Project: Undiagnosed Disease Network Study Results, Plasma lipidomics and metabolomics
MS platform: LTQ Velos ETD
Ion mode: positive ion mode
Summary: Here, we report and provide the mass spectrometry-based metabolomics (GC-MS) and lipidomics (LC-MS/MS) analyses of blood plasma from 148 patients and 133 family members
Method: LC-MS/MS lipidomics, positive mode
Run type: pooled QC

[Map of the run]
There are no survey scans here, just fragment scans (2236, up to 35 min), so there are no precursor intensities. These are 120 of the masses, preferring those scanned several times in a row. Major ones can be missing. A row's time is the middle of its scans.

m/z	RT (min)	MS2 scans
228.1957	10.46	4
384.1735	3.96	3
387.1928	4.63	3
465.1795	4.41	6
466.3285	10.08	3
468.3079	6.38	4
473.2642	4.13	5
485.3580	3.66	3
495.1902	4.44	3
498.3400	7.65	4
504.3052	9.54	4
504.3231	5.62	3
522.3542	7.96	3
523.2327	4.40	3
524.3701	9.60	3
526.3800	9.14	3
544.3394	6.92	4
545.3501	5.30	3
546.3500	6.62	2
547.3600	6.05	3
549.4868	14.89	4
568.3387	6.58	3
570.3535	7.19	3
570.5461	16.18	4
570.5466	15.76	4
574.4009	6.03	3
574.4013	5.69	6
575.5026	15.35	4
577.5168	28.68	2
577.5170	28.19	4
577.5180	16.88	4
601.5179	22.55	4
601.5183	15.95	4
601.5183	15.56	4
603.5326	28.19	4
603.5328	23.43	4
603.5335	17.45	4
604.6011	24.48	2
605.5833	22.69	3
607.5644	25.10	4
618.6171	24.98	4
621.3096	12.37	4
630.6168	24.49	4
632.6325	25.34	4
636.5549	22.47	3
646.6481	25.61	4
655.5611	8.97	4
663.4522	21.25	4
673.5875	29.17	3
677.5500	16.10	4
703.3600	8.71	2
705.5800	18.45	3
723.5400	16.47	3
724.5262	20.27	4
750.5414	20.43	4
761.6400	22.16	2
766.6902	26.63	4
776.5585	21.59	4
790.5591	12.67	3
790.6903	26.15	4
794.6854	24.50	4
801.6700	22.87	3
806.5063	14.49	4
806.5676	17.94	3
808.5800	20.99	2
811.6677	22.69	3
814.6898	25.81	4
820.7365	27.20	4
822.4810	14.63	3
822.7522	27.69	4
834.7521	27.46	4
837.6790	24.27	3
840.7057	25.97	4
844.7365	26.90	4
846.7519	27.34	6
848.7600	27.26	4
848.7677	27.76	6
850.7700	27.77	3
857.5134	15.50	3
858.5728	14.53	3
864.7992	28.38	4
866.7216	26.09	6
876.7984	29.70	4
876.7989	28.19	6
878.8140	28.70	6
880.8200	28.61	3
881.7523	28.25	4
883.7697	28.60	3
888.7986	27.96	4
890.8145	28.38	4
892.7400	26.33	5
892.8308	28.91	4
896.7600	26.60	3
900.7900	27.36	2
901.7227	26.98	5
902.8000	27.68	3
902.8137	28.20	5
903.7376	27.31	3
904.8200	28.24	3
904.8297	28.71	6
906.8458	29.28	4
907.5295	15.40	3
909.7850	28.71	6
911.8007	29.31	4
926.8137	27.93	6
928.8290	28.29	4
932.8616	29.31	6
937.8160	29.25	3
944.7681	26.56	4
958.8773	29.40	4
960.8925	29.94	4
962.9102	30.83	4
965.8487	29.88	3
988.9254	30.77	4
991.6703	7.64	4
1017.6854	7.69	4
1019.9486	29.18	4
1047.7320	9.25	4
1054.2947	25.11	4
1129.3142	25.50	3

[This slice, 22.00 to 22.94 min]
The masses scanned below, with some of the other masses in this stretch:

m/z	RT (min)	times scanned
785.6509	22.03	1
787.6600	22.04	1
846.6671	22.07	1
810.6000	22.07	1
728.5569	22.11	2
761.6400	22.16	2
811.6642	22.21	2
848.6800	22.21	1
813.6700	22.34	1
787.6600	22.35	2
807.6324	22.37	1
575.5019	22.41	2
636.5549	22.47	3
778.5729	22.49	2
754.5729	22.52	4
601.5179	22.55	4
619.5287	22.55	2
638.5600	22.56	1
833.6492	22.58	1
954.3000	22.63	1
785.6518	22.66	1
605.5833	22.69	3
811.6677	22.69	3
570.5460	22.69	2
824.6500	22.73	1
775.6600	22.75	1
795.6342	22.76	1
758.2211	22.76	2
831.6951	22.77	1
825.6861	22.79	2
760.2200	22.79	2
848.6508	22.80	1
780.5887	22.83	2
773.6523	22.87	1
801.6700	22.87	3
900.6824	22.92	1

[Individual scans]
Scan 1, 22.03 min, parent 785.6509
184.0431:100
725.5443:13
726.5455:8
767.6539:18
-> Probably SM 40:2;O2, C45H89N2O6P, as [M+H]+. Estimated probability 0.78.

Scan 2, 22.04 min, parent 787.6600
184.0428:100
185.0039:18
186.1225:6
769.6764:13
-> A weak lead: SM 40:2;O2, C45H89N2O6P, [M+H]+. What was isolated is the M+2 isotope of that ion. Estimated probability 0.53.

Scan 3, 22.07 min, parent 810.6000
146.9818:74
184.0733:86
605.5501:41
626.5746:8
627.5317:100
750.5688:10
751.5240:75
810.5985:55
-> Best ion formula, uncertain: C44H86NNaO8P+. A better scan would help confirm this. Estimated probability 0.83.
Peaks: m/z 146.9818 C2H5NaO4P+; m/z 751.5240 C41H77NaO8P+; m/z 810.5985 C44H86NNaO8P+ (precursor)

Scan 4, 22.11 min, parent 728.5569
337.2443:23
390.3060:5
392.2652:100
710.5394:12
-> Composition C41H79NO7P+; not identified further. A better scan would help confirm this.

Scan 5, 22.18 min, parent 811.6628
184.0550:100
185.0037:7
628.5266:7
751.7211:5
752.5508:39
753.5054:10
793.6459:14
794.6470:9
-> Composition C47H92N2O6P+; not identified further. A better scan would help confirm this. Some main peaks are unassigned, so the spectrum may be mixed.

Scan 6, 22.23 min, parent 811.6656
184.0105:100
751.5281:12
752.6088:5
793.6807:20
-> Best ion formula, uncertain: C47H92N2O6P+. A better scan would help confirm this.

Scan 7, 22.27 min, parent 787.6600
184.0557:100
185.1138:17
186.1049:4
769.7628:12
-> Best ion formula, uncertain: C45H90N2O6P+. What was isolated is the M+2 isotope of that ion.

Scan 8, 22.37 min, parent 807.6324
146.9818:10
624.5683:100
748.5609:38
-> A weak lead: SM 40:2;O2, C45H89N2O6P, [M+Na]+. Estimated probability 0.51.
Peaks: m/z 146.9818 C2H5NaO4P+; m/z 748.5609 C42H80NNaO6P+

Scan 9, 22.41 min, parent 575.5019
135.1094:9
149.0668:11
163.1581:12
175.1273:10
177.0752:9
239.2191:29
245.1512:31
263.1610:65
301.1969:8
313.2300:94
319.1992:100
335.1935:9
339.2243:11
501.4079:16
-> Composition C37H67O4+; not identified further. A better scan would help confirm this. Some main peaks are unassigned, so the spectrum may be mixed.

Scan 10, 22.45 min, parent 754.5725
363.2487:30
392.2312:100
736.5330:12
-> Composition C43H81NO7P+; not identified further. A better scan would help confirm this. Estimated probability 0.98.

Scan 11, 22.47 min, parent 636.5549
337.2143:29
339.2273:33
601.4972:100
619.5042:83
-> Best ion formula, uncertain: C39H74NO5+. Some main peaks are unassigned, so the spectrum may be mixed.

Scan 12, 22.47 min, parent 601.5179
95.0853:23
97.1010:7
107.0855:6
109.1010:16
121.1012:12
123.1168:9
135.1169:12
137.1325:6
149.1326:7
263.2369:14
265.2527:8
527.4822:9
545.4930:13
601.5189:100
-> Best ion formula, uncertain: C39H69O4+. Estimated probability 0.85.
Peaks: m/z 95.0853 C7H11+; m/z 97.1010 C7H13+; m/z 107.0855 C8H11+; m/z 109.1010 C8H13+; m/z 121.1012 C9H13+; m/z 123.1168 C9H15+; m/z 135.1169 C10H15+; m/z 137.1325 C10H17+; m/z 149.1326 C11H17+; m/z 263.2369 C18H31O+; m/z 265.2527 C18H33O+; m/z 527.4822 C36H63O2+; m/z 545.4930 C36H65O3+; m/z 601.5189 C39H69O4+ (precursor)

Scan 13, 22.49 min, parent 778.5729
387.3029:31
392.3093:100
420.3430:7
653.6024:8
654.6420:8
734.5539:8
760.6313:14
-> Composition C45H81NO7P+; not identified further. A better scan would help confirm this.

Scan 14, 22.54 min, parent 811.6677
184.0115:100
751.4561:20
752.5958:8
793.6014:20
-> Best ion formula, uncertain: C47H92N2O6P+.

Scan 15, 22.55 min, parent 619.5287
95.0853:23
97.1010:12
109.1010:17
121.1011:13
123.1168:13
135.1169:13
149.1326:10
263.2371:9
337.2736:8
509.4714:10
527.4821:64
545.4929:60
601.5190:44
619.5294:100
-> Best ion formula, uncertain: C39H71O5+.
Peaks: m/z 95.0853 C7H11+; m/z 97.1010 C7H13+; m/z 109.1010 C8H13+; m/z 121.1011 C9H13+; m/z 123.1168 C9H15+; m/z 135.1169 C10H15+; m/z 149.1326 C11H17+; m/z 263.2371 C18H31O+; m/z 337.2736 C21H37O3+; m/z 509.4714 C36H61O+; m/z 527.4821 C36H63O2+; m/z 545.4929 C36H65O3+; m/z 601.5190 C39H69O4+; m/z 619.5294 C39H71O5+ (precursor)

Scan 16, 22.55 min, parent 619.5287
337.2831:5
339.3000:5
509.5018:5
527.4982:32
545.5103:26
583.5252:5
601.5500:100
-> Best ion formula, uncertain: C39H71O5+. A better scan would help confirm this. Some main peaks are unassigned, so the spectrum may be mixed.

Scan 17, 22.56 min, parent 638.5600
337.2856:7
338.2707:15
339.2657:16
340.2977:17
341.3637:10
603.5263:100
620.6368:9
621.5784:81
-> Best ion formula, uncertain: C39H74NO5+. What was isolated is the M+2 isotope of that ion.

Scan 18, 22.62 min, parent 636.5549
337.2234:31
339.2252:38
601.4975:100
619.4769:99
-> Composition C39H74NO5+; not identified further. A better scan would help confirm this. Some main peaks are unassigned, so the spectrum may be mixed.

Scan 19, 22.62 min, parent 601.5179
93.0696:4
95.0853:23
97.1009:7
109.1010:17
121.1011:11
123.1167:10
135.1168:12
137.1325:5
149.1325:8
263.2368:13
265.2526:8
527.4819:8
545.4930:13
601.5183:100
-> C39H69O4+; most likely C39H70O5 as [M+H-H2O]+. No structure assigned. Estimated probability 0.85.
Peaks: m/z 93.0696 C7H9+; m/z 95.0853 C7H11+; m/z 97.1009 C7H13+; m/z 109.1010 C8H13+; m/z 121.1011 C9H13+; m/z 123.1167 C9H15+; m/z 135.1168 C10H15+; m/z 137.1325 C10H17+; m/z 149.1325 C11H17+; m/z 263.2368 C18H31O+; m/z 265.2526 C18H33O+; m/z 527.4819 C36H63O2+; m/z 545.4930 C36H65O3+; m/z 601.5183 C39H69O4+ (precursor)

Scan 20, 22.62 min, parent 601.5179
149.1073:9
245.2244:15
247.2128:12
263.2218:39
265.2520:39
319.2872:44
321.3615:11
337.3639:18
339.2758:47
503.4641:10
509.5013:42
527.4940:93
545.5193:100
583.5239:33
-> Best ion formula, uncertain: C39H69O4+. Some main peaks are unassigned, so the spectrum may be mixed.

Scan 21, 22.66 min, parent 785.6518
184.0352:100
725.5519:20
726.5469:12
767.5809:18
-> Best ion formula, uncertain: C45H90N2O6P+. A better scan would help confirm this.

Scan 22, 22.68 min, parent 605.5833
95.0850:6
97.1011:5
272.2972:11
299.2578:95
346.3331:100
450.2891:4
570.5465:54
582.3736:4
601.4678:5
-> Reads as inorganic or metal-containing ion. A better scan would help confirm this. Estimated probability 0.78.

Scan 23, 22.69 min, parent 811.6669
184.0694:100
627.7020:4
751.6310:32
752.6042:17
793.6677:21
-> Best ion formula, uncertain: C47H92N2O6P+.

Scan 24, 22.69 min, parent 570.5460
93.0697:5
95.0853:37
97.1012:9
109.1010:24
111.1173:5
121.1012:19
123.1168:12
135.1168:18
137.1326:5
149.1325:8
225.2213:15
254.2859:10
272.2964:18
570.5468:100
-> By mass alone: 149.1325 C11H17+, 137.1326 C10H17+, 135.1168 C10H15+, 123.1168 C9H15+, 121.1012 C9H13+, 111.1173 C8H15+, 109.1010 C8H13+, 97.1012 C7H13+, 95.0853 C7H11+, 93.0697 C7H9+. Ranked ion formulas (unconfirmed): C35H72NO4+ 0.42. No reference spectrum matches.

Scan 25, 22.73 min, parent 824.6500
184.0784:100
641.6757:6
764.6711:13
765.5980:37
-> Best ion formula, uncertain: C48H91NO7P+. Some main peaks are unassigned, so the spectrum may be mixed.

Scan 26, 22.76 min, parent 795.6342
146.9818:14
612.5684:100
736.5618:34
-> C44H89N2NaO6P+; most likely C44H89N2O6P as [M+Na]+. No structure assigned. Estimated probability 0.76. Likely class: Sphingolipids.
Peaks: m/z 146.9818 C2H5NaO4P+; m/z 736.5618 C41H80NNaO6P+

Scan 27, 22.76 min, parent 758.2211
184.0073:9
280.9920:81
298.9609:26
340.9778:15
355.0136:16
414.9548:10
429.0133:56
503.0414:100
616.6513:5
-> Reads as siloxane background ion. A better scan would help confirm this. Estimated probability 0.93.

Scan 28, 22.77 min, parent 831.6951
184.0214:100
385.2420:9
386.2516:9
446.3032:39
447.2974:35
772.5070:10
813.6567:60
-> Best ion formula, uncertain: C47H96N2O7P+. A better scan would help confirm this. Estimated probability 0.71.
Peaks: m/z 447.2974 C22H44N2O5P+

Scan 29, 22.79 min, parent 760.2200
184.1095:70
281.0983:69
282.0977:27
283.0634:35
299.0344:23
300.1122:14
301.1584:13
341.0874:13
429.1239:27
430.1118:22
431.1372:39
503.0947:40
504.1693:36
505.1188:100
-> Reads as siloxane background ion. A better scan would help confirm this. Estimated probability 0.93.

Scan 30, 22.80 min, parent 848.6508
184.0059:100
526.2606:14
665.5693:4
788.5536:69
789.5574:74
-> Composition C50H91NO7P+; not identified further. A better scan would help confirm this. Some main peaks are unassigned, so the spectrum may be mixed.

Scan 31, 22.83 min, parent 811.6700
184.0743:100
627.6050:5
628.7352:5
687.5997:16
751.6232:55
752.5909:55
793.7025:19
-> Best ion formula, uncertain: C47H92N2O6P+.

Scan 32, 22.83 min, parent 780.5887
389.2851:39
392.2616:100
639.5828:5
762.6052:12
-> Best ion formula, uncertain: C45H83NO7P+. A better scan would help confirm this. Estimated probability 0.77.
Peaks: m/z 389.2851 C28H37O+; m/z 639.5828 C40H80O3P+

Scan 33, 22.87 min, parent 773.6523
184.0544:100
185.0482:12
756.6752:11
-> Best ion formula, uncertain: C44H90N2O6P+. A better scan would help confirm this. Some main peaks are unassigned, so the spectrum may be mixed.

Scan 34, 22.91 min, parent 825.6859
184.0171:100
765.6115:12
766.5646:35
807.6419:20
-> Best ion formula, uncertain: C48H94N2O6P+. A better scan would help confirm this.

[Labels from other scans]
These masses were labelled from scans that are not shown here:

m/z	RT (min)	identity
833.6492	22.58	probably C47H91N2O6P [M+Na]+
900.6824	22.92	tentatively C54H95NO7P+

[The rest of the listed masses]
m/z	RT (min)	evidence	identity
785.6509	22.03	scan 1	likely SM 40:2;O2, C45H89N2O6P [M+H]+
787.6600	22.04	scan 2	perhaps an isotope peak of C45H90N2O6P+
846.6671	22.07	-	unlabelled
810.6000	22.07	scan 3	tentatively C44H86NNaO8P+
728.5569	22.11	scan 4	probably C41H79NO7P+
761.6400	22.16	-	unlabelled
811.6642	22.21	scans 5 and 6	probably C47H92N2O6P+ (the spectrum may be mixed)
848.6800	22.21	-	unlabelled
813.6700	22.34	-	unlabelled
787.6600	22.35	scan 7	perhaps an isotope peak of C45H90N2O6P+
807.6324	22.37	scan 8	tentatively SM 40:2;O2, C45H89N2O6P [M+Na]+
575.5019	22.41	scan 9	probably C37H67O4+ (the spectrum may be mixed)
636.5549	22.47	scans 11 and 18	tentatively C39H74NO5+ (the spectrum may be mixed)
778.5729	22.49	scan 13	probably C45H81NO7P+
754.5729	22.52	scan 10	probably C43H81NO7P+
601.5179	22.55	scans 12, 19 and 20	probably C39H70O5 [M+H-H2O]+
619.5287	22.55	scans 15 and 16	tentatively C39H71O5+
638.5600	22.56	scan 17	perhaps an isotope peak of C39H74NO5+
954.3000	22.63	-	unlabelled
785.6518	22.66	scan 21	tentatively C45H90N2O6P+
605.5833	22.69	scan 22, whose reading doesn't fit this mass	unlabelled
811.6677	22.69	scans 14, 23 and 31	tentatively C47H92N2O6P+
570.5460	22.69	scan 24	unlabelled
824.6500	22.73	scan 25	tentatively C48H91NO7P+ (the spectrum may be mixed)
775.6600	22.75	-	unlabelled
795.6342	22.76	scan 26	probably C44H89N2O6P [M+Na]+
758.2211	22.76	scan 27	probably a siloxane background ion
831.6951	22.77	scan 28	tentatively C47H96N2O7P+
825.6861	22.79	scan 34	tentatively C48H94N2O6P+
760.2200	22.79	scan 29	probably a siloxane background ion
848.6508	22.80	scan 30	probably C50H91NO7P+ (the spectrum may be mixed)
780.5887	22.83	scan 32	tentatively C45H83NO7P+
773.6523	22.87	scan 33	tentatively C44H90N2O6P+ (the spectrum may be mixed)
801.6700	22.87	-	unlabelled